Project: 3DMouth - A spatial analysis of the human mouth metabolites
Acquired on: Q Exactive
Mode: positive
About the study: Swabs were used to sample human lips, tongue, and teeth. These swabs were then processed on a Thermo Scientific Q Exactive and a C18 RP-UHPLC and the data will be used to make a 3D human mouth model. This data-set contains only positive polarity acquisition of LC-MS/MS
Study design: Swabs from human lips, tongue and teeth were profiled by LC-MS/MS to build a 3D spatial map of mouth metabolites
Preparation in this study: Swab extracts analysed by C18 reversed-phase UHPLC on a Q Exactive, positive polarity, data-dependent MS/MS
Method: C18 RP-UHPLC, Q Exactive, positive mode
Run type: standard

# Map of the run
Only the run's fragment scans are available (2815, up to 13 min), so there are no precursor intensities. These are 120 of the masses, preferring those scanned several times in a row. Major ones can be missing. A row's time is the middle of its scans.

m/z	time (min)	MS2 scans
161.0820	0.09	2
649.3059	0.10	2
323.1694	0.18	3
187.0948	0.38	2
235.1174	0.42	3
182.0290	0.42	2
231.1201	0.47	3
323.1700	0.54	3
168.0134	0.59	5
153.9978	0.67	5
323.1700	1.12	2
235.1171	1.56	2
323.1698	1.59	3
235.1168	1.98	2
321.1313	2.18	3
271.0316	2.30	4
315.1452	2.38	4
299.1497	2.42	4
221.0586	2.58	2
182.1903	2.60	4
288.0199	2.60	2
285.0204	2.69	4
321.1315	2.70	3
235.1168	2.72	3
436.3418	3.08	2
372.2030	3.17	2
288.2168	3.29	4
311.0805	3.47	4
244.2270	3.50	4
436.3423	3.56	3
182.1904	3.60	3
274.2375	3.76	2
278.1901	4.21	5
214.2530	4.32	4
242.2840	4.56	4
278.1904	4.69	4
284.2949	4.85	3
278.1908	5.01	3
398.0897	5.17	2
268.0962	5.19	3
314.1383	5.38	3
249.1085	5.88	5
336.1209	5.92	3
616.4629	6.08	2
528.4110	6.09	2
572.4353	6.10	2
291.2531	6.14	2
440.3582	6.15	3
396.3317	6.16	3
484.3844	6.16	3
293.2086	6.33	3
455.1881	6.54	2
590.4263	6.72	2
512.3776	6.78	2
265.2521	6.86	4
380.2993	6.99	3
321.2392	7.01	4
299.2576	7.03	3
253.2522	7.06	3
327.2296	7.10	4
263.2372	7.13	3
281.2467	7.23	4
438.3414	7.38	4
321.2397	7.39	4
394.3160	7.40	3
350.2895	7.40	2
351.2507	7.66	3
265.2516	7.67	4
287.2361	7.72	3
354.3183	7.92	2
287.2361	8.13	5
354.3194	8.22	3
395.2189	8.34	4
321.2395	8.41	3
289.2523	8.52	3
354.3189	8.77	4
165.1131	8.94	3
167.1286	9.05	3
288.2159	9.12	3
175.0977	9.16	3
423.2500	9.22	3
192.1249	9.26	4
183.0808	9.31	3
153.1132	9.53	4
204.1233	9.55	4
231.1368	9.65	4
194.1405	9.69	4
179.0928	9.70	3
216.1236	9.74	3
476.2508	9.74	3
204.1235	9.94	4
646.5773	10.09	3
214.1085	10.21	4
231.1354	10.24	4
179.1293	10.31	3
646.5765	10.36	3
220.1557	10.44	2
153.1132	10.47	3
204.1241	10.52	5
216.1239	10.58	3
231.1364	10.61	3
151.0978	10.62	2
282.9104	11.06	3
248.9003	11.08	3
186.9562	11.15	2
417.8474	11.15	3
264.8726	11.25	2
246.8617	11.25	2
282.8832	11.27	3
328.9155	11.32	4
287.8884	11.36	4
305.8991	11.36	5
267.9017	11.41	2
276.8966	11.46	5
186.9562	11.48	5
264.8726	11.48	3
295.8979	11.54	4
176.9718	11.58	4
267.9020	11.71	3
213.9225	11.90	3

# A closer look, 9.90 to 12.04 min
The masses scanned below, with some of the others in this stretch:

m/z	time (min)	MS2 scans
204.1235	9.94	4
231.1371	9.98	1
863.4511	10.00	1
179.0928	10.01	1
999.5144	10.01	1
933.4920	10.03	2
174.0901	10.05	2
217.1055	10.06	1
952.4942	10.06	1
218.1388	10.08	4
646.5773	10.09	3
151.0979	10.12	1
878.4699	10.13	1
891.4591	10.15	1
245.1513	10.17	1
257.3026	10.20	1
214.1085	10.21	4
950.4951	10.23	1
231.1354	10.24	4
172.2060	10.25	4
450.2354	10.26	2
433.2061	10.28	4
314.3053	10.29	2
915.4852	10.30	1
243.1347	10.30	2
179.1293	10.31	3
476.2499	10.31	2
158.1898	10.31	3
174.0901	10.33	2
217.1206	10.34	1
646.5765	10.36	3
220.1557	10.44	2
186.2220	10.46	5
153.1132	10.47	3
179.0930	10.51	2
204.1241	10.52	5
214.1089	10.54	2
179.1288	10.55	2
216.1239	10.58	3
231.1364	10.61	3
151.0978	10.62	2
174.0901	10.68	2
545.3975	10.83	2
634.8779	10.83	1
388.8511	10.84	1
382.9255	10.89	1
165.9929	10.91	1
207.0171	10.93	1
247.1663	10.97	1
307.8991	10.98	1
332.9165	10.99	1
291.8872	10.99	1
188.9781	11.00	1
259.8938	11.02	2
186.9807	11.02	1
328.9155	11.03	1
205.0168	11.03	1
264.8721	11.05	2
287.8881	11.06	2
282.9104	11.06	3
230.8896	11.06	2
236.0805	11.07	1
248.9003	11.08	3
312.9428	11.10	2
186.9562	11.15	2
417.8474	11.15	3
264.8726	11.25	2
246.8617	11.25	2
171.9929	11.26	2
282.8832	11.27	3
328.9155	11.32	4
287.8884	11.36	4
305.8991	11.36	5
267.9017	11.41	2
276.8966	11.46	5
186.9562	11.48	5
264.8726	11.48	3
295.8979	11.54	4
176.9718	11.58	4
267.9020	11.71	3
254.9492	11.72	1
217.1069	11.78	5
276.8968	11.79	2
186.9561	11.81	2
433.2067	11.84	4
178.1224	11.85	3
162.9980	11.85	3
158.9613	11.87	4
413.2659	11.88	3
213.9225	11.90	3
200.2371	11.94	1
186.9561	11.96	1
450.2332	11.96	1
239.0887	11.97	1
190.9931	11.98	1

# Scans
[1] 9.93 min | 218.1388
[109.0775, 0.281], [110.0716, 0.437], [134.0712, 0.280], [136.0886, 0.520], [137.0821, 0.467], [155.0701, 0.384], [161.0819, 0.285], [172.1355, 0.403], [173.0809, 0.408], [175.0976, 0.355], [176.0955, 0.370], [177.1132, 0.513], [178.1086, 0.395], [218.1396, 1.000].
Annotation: Best ion formula, uncertain: C10H20NO4+.
Fragment ions: 218.1396 C10H20NO4+ (precursor) | 178.1086 C7H16NO4+ (C3H4 lost) | 177.1132 C8H17O4+ (C2H3N lost) | 175.0976 C8H15O4+ (C2H5N lost) | 173.0809 C8H13O4+ (C2H7N lost) | 172.1355 C9H18NO2+ (CH2O2 lost) | 161.0819 C7H13O4+ (C3H7N lost) | 155.0701 C8H11O3+ | 137.0821 C5H13O4+ (C5H7N lost)

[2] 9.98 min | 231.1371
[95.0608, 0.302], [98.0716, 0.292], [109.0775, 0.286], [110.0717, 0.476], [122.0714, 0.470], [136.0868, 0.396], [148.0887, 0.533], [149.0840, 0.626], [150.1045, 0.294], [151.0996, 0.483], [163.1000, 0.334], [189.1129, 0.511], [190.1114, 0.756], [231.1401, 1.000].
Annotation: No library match. Candidate ion formulas, none certain: C11H15N6+, score 0.44. Small ions: 109.0775 C6H9N2+.

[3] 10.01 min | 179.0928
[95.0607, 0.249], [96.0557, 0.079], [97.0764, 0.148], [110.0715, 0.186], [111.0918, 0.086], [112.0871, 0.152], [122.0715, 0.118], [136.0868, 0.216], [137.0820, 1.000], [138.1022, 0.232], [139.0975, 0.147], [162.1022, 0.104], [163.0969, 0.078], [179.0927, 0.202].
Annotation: Ion C8H11N4O+, likely [M+H]+ of C8H10N4O; structure open.
Fragment ions: 179.0927 C8H11N4O+ (precursor) | 137.0820 C6H9N4+ (C2H2O lost) | 136.0868 C7H10N3+ (HNCO lost) | 122.0715 C6H8N3+ (C2H3NO lost) | 112.0871 C5H10N3+ (C3HNO lost) | 111.0918 C6H11N2+ (C2N2O lost) | 110.0715 C5H8N3+ (C3H3NO lost) | 97.0764 C5H9N2+ (C3H2N2O lost) | 96.0557 C4H6N3+ (C4H5NO lost) | 95.0607 C5H7N2+ (C3H4N2O lost)

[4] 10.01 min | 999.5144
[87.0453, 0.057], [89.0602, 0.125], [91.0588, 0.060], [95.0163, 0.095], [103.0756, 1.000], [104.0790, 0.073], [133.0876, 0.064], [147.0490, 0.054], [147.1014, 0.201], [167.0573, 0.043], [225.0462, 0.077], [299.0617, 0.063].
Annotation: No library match. No formula scored well. Small ions: 89.0602 C4H9O2+, 87.0453 C4H7O2+.

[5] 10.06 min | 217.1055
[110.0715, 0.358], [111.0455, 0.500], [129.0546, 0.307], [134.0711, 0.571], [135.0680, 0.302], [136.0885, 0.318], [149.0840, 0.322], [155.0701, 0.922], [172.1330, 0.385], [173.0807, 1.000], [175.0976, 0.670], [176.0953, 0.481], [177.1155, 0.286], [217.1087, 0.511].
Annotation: [M+Na]+ of C9H14N4O; best candidate, uncertain: Azimexon, CC(C)(N1CC1C#N)N1CC1C(N)=O. This scan alone may not settle the call.
Fragment ions: 217.1087 C9H14N4NaO+ (precursor) | 177.1155 C9H13N4+ (HNaO lost) | 173.0807 C7H10N4Na+ (C2H4O lost) | 136.0885 C7H10N3+ (C2H4NNaO lost) | 135.0680 C6H7N4+ (C3H7NaO lost) | 110.0715 C5H8N3+
Chance of each structure for C9H14N4O [M+Na]+: Azimexon, CC(C)(N1CC1C#N)N1CC1C(N)=O, p=54% | none of these, p=46%

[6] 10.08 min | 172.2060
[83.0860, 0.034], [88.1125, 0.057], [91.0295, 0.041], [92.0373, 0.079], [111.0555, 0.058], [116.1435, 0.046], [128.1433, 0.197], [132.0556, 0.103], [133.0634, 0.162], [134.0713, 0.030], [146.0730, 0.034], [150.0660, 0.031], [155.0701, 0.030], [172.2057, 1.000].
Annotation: Best ion formula, uncertain: C11H26N+. This spectrum alone may not be enough to confirm it.

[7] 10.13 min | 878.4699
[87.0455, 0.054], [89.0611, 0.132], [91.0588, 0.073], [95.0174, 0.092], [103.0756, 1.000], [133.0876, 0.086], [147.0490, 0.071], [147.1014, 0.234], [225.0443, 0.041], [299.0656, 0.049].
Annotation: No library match. No formula scored well. Small ions: 89.0611 C4H9O2+, 87.0455 C4H7O2+.

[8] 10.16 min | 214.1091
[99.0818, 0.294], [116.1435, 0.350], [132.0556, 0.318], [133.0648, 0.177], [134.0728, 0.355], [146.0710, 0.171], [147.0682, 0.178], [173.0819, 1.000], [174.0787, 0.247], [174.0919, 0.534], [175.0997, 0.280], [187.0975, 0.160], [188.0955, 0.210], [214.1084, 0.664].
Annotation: The ion is C11H12N5+. This scan alone may not settle the call.
Fragment ions: 214.1084 C11H12N5+ (precursor) | 188.0955 C9H10N5+ (C2H2 lost) | 187.0975 C10H11N4+ (HCN lost) | 175.0997 C9H11N4+ (C2HN lost) | 174.0787 C8H8N5+ (C3H4 lost) | 173.0819 C9H9N4+ (C2H3N lost) | 147.0682 C7H7N4+ (C4H5N lost) | 146.0710 C8H8N3+ (C3H4N2 lost) | 134.0728 C7H8N3+ (C4H4N2 lost) | 132.0556 C7H6N3+ (C4H6N2 lost)

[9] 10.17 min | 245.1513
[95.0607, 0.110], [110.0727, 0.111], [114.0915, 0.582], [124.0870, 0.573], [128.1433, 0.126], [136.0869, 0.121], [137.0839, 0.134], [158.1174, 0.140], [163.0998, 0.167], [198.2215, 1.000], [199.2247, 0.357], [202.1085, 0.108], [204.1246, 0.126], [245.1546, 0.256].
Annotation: The ion is C12H17N6+. Another ion of the same compound would help confirm this.
Fragment ions: 245.1546 C12H17N6+ (precursor) | 204.1246 C10H14N5+ (C2H3N lost) | 202.1085 C10H12N5+ (C2H5N lost) | 163.0998 C8H11N4+ (C4H6N2 lost) | 137.0839 C6H9N4+ | 136.0869 C7H10N3+ | 124.0870 C6H10N3+ | 110.0727 C5H8N3+ | 95.0607 C5H7N2+

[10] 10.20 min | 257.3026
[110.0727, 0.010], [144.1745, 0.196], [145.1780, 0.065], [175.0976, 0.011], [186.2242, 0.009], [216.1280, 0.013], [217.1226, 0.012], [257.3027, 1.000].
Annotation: The ion is C17H38N+. The selected precursor is its M+1 isotope peak.

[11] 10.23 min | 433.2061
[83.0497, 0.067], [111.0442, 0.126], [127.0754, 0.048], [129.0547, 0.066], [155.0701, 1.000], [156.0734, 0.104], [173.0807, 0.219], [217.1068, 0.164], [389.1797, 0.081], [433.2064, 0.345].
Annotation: [M+H]+ of C20H32O10; best candidate, uncertain: 1,4,7,14,17,20-hexaoxacyclohexacosane-8,13,21,26-tetrone, O=C1CCCCC(=O)OCCOCCOC(=O)CCCCC(=O)OCCOCCO1.
Fragment ions: 433.2064 C20H33O10+ (precursor) | 389.1797 C18H29O9+ (C2H4O lost) | 217.1068 C10H17O5+ | 173.0807 C8H13O4+ | 155.0701 C8H11O3+ | 129.0547 C6H9O3+ | 127.0754 C7H11O2+ | 111.0442 C6H7O2+ | 83.0497 C5H7O+
Chance of each structure for C20H32O10 [M+H]+: 1,4,7,14,17,20-hexaoxacyclohexacosane-8,13,21,26-tetrone, O=C1CCCCC(=O)OCCOCCOC(=O)CCCCC(=O)OCCOCCO1, p=67% | none of these, p=33%

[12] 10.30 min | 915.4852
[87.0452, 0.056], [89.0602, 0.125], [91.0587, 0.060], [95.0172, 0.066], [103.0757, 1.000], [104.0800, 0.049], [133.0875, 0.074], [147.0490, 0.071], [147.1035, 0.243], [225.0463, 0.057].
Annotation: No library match. No formula scored well. Small ions: 89.0602 C4H9O2+, 87.0452 C4H7O2+.

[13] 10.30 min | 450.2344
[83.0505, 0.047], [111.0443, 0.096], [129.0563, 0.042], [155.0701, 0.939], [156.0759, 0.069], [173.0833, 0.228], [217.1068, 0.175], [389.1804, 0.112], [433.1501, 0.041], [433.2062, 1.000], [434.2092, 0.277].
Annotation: [M+NH4]+ of C20H32O10, probably 1,4,7,14,17,20-hexaoxacyclohexacosane-8,13,21,26-tetrone, O=C1CCCCC(=O)OCCOCCOC(=O)CCCCC(=O)OCCOCCO1. Class: Carboxylic acids and derivatives.
Fragment ions: 433.2062 C20H33O10+ (NH3 lost) | 389.1804 C18H29O9+ (C2H7NO lost) | 217.1068 C10H17O5+ | 173.0833 C8H13O4+ | 155.0701 C8H11O3+ | 129.0563 C6H9O3+ | 111.0443 C6H7O2+ | 83.0505 C5H7O+
Chance of each structure for C20H32O10 [M+NH4]+: 1,4,7,14,17,20-hexaoxacyclohexacosane-8,13,21,26-tetrone, O=C1CCCCC(=O)OCCOCCOC(=O)CCCCC(=O)OCCOCCO1, p=74% | none of these, p=26%

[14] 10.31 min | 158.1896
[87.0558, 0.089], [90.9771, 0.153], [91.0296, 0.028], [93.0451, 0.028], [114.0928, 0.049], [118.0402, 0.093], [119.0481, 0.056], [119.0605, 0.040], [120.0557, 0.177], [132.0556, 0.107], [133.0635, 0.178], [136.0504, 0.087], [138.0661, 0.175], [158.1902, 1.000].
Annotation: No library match. No formula scored well.

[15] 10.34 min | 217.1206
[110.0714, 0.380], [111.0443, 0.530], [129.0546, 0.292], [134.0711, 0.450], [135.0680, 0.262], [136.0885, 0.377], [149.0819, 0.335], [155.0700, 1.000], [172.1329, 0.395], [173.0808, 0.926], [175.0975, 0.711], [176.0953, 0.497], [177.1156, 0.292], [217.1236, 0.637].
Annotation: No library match. No formula scored well.

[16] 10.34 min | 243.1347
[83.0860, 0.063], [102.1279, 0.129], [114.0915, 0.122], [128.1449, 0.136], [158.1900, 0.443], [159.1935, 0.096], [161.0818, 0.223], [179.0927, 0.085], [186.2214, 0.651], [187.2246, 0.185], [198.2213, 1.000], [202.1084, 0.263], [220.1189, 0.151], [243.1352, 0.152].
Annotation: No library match. No formula scored well. Losses from the precursor: C5H7NO3 to 114.0915. Small ions: 128.1449 C8H18N+, 102.1279 C6H16N+, 83.0860 C6H11+.

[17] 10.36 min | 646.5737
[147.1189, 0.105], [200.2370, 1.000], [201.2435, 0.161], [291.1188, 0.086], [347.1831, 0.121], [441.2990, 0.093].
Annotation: Best ion formula, uncertain: C41H76NO4+. This scan alone may not settle the call.
Fragment ions: 200.2370 C13H30N+ | 147.1189 C11H15+

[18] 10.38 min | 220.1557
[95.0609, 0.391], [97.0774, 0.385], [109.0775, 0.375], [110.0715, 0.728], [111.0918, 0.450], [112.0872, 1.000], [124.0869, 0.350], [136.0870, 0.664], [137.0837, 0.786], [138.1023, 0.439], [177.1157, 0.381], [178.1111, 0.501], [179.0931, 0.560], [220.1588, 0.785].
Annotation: Best ion formula, uncertain: C11H18N5+.
Fragment ions: 220.1588 C11H18N5+ (precursor) | 178.1111 C8H12N5+ (C3H6 lost) | 177.1157 C9H13N4+ (C2H5N lost) | 138.1023 C7H12N3+ (C4H6N2 lost) | 137.0837 C6H9N4+ (C5H9N lost) | 136.0870 C7H10N3+ (C4H8N2 lost) | 124.0869 C6H10N3+ (C5H8N2 lost) | 112.0872 C5H10N3+ | 111.0918 C6H11N2+ | 110.0715 C5H8N3+ | 109.0775 C6H9N2+ | 97.0774 C5H9N2+ | 95.0609 C5H7N2+

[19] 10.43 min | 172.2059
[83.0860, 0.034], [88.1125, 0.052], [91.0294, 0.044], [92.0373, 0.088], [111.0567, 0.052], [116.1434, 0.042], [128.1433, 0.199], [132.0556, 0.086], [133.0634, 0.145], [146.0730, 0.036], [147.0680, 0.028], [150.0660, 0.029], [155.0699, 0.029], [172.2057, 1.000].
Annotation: Best ion formula, uncertain: C11H26N+. This spectrum alone may not be enough to confirm it.

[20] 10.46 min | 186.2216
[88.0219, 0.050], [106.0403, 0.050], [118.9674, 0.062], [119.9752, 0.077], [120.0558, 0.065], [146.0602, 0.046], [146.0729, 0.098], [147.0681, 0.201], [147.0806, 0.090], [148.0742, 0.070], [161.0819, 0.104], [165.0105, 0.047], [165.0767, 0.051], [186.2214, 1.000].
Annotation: Best ion formula, uncertain: C12H28N+. Possibly formed in the source.

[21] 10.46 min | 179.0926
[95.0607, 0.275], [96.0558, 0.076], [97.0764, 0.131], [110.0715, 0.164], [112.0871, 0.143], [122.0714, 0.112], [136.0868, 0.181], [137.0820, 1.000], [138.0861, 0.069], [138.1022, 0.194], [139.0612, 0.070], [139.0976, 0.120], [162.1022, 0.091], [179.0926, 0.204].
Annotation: Ion C8H11N4O+, likely [M+H]+ of C8H10N4O; structure open.
Fragment ions: 179.0926 C8H11N4O+ (precursor) | 139.0612 C5H7N4O+ (C3H4 lost) | 137.0820 C6H9N4+ (C2H2O lost) | 136.0868 C7H10N3+ (HNCO lost) | 122.0714 C6H8N3+ (C2H3NO lost) | 112.0871 C5H10N3+ (C3HNO lost) | 110.0715 C5H8N3+ (C3H3NO lost) | 97.0764 C5H9N2+ (C3H2N2O lost) | 96.0558 C4H6N3+ (C4H5NO lost) | 95.0607 C5H7N2+ (C3H4N2O lost)

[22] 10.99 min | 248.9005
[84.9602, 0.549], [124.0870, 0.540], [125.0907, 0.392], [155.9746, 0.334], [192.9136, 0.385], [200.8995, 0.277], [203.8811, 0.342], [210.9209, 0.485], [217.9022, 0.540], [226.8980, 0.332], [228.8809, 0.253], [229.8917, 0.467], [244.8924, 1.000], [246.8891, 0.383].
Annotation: Reads as inorganic or metal-containing ion.

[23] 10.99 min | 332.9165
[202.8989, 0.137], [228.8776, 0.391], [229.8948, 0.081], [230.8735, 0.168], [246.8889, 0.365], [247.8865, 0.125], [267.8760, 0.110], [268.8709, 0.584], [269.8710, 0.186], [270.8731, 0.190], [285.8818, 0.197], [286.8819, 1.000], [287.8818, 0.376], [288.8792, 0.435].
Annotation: Reads as inorganic or metal-containing ion.

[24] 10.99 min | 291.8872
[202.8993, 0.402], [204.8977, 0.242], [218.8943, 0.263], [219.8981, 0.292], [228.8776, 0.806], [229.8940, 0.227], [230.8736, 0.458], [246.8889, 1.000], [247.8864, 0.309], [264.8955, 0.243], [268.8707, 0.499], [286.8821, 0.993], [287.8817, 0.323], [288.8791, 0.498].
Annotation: Reads as inorganic or metal-containing ion.

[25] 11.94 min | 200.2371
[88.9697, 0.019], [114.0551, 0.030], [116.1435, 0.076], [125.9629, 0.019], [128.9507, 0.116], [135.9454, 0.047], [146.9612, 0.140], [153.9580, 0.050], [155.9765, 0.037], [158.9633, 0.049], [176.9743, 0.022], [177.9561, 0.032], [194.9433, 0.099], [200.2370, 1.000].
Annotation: The ion is C13H30N+. This scan alone may not settle the call.

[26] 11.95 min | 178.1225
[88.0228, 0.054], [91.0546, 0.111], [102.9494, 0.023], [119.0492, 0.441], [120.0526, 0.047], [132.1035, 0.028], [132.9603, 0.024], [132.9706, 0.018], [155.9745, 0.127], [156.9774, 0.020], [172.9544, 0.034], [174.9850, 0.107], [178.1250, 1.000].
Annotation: Best ion formula, uncertain: C11H16NO+.
Fragment ions: 178.1250 C11H16NO+ (precursor) | 119.0492 C8H7O+ (C3H9N lost) | 91.0546 C7H7+ (C4H9NO lost)

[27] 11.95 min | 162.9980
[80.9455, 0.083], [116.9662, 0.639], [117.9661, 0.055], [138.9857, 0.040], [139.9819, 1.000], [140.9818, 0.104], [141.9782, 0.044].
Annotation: Reads as inorganic or metal-containing ion.

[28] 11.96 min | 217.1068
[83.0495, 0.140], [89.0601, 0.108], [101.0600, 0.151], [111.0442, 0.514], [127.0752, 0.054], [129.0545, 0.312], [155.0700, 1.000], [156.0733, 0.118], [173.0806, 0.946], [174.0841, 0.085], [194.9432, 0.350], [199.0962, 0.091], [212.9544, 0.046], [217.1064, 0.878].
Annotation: Best ion formula, uncertain: C10H17O5+.
Fragment ions: 217.1064 C10H17O5+ (precursor) | 199.0962 C10H15O4+ (H2O lost) | 173.0806 C8H13O4+ (C2H4O lost) | 155.0700 C8H11O3+ (C2H6O2 lost) | 129.0545 C6H9O3+ (C4H8O2 lost) | 127.0752 C7H11O2+ (C3H6O3 lost) | 111.0442 C6H7O2+ | 101.0600 C5H9O2+ | 89.0601 C4H9O2+ | 83.0495 C5H7O+

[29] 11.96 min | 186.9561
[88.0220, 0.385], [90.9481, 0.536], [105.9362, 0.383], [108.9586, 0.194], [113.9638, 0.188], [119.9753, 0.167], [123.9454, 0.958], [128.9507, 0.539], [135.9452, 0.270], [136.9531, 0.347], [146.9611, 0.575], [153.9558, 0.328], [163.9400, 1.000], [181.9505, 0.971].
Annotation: Reads as inorganic or metal-containing ion.

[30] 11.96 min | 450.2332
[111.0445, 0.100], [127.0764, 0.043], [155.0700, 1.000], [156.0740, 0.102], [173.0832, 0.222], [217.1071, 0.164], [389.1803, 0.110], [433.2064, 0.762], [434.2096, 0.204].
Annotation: [M+NH4]+ of C20H32O10, probably 1,4,7,14,17,20-hexaoxacyclohexacosane-8,13,21,26-tetrone, O=C1CCCCC(=O)OCCOCCOC(=O)CCCCC(=O)OCCOCCO1.
Fragment ions: 433.2064 C20H33O10+ (NH3 lost) | 389.1803 C18H29O9+ (C2H7NO lost) | 217.1071 C10H17O5+ | 173.0832 C8H13O4+ | 155.0700 C8H11O3+ | 127.0764 C7H11O2+ | 111.0445 C6H7O2+
Chance of each structure for C20H32O10 [M+NH4]+: 1,4,7,14,17,20-hexaoxacyclohexacosane-8,13,21,26-tetrone, O=C1CCCCC(=O)OCCOCCOC(=O)CCCCC(=O)OCCOCCO1, p=74% | none of these, p=26%

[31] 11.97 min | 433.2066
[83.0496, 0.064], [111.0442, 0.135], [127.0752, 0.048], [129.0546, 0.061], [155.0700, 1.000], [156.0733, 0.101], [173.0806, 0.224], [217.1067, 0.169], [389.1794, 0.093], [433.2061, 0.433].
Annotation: [M+H]+ of C20H32O10; best candidate, uncertain: 1,4,7,14,17,20-hexaoxacyclohexacosane-8,13,21,26-tetrone, O=C1CCCCC(=O)OCCOCCOC(=O)CCCCC(=O)OCCOCCO1.
Fragment ions: 433.2061 C20H33O10+ (precursor) | 389.1794 C18H29O9+ (C2H4O lost) | 217.1067 C10H17O5+ | 173.0806 C8H13O4+ | 155.0700 C8H11O3+ | 129.0546 C6H9O3+ | 127.0752 C7H11O2+ | 111.0442 C6H7O2+ | 83.0496 C5H7O+
Chance of each structure for C20H32O10 [M+H]+: 1,4,7,14,17,20-hexaoxacyclohexacosane-8,13,21,26-tetrone, O=C1CCCCC(=O)OCCOCCOC(=O)CCCCC(=O)OCCOCCO1, p=67% | none of these, p=33%

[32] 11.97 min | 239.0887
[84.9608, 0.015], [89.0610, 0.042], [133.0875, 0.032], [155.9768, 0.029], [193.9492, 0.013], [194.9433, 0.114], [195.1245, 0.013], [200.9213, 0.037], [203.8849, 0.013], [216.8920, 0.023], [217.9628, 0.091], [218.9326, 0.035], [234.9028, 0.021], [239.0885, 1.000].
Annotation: Best ion formula, uncertain: C10H16NaO5+. Another ion of the same compound would help confirm this.

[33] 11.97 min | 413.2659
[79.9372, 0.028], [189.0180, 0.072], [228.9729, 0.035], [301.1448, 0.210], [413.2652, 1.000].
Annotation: Tentatively Dioctyl Phthalate, CCCCCCCCOC(=O)c1ccccc1C(=O)OCCCCCCCC or a related isomer (C24H38O4, [M+Na]+). Class: Benzene and substituted derivatives.
Fragment ions: 413.2652 C24H38NaO4+ (precursor) | 301.1448 C16H22NaO4+
Chance of each structure for C24H38O4 [M+Na]+: Dioctyl Phthalate, CCCCCCCCOC(=O)c1ccccc1C(=O)OCCCCCCCC, p=48% | Diisooctyl phthalate, CC(C)CCCCCOC(=O)c1ccccc1C(=O)OCCCCCC(C)C, p=6% | none of these, p=46%

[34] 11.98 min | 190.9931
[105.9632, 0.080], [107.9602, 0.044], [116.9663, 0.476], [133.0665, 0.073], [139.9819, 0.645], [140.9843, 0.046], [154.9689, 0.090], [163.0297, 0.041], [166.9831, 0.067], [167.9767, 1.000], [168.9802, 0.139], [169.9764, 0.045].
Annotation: Reads as inorganic or metal-containing ion.

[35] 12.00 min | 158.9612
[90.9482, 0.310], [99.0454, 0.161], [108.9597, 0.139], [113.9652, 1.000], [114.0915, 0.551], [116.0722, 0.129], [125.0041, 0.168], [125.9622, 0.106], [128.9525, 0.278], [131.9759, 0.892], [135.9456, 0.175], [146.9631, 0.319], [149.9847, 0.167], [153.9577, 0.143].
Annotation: Reads as inorganic or metal-containing ion.

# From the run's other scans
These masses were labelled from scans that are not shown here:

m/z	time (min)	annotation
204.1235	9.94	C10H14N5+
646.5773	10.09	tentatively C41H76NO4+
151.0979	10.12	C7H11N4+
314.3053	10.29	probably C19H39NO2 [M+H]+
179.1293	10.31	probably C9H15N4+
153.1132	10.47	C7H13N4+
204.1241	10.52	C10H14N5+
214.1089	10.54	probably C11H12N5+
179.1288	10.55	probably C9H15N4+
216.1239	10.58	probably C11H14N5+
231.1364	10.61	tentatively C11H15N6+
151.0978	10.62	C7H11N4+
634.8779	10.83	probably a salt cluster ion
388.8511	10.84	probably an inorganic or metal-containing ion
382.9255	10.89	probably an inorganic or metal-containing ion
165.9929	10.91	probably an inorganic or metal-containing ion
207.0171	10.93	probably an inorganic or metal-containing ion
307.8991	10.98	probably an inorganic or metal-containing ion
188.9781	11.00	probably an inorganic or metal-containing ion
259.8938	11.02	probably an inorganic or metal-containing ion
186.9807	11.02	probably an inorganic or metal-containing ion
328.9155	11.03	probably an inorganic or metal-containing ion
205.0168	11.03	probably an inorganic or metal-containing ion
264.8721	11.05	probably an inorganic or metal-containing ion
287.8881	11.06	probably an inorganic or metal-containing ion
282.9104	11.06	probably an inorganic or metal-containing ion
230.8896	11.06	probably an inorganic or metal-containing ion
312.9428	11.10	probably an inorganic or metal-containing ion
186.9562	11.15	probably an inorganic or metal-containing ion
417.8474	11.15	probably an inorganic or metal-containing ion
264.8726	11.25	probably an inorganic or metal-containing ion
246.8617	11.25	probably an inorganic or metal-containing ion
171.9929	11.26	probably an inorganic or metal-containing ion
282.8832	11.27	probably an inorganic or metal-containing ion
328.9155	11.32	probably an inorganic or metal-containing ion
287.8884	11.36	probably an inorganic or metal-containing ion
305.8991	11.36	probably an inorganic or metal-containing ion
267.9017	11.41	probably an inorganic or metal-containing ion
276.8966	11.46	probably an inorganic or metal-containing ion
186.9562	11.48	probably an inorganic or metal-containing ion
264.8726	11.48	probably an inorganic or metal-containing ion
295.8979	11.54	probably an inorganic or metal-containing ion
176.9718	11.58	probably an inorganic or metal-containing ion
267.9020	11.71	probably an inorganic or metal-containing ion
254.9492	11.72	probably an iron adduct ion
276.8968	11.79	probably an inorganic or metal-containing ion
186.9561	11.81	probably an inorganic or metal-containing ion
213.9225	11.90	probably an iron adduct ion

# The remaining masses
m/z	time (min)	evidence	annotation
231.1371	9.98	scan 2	unknown
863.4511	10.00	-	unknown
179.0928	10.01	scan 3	probably C8H10N4O [M+H]+
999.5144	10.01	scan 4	unknown
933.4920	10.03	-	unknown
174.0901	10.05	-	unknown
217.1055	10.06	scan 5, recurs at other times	tentatively Azimexon, C9H14N4O [M+Na]+ (perhaps background, or a peak's tail)
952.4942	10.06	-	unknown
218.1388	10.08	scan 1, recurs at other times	tentatively C10H20NO4+ (perhaps background, or a peak's tail)
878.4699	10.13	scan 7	unknown
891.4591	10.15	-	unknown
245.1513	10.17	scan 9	probably C12H17N6+
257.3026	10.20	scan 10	perhaps an isotope peak of C17H38N+
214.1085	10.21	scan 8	probably C11H12N5+
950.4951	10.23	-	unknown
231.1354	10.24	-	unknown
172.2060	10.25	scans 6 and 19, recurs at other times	tentatively C11H26N+ (perhaps background, or a peak's tail)
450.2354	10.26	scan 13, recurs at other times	likely 1,4,7,14,17,20-hexaoxacyclohexacosane-8,13,21,26-tetrone, C20H32O10 [M+NH4]+, usually a lab contaminant (perhaps background, or a peak's tail)
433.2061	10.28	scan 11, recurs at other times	tentatively 1,4,7,14,17,20-hexaoxacyclohexacosane-8,13,21,26-tetrone, C20H32O10 [M+H]+, usually a lab contaminant (perhaps background, or a peak's tail)
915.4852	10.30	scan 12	unknown
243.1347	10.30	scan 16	unknown
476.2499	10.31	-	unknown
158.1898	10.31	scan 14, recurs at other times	unknown (perhaps background, or a peak's tail)
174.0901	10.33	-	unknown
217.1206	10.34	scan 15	unknown
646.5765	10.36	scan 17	tentatively C41H76NO4+
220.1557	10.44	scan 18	tentatively C11H18N5+
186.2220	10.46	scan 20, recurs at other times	tentatively C12H28N+ (perhaps background, or a peak's tail)
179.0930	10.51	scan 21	probably C8H10N4O [M+H]+
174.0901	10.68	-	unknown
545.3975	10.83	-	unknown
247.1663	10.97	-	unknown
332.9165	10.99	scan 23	probably an inorganic or metal-containing ion
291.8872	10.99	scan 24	probably an inorganic or metal-containing ion
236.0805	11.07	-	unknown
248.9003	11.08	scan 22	probably an inorganic or metal-containing ion
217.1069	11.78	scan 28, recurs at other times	tentatively C10H17O5+ (perhaps background, or a peak's tail)
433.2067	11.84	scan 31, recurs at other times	tentatively 1,4,7,14,17,20-hexaoxacyclohexacosane-8,13,21,26-tetrone, C20H32O10 [M+H]+, usually a lab contaminant (perhaps background, or a peak's tail)
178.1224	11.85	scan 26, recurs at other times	tentatively C11H16NO+ (perhaps background, or a peak's tail)
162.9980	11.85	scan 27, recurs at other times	probably an inorganic or metal-containing ion (perhaps background, or a peak's tail)
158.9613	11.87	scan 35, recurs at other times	probably an inorganic or metal-containing ion (perhaps background, or a peak's tail)
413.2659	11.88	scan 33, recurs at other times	tentatively Dioctyl Phthalate or an isomer, C24H38O4 [M+Na]+, usually a lab contaminant (perhaps background, or a peak's tail)
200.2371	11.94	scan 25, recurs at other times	probably C13H30N+ (perhaps background, or a peak's tail)
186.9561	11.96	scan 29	probably an inorganic or metal-containing ion
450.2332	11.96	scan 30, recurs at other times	likely 1,4,7,14,17,20-hexaoxacyclohexacosane-8,13,21,26-tetrone, C20H32O10 [M+NH4]+, usually a lab contaminant (perhaps background, or a peak's tail)
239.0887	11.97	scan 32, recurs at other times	tentatively C10H16NaO5+ (perhaps background, or a peak's tail)
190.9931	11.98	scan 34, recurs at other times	probably an inorganic or metal-containing ion (perhaps background, or a peak's tail)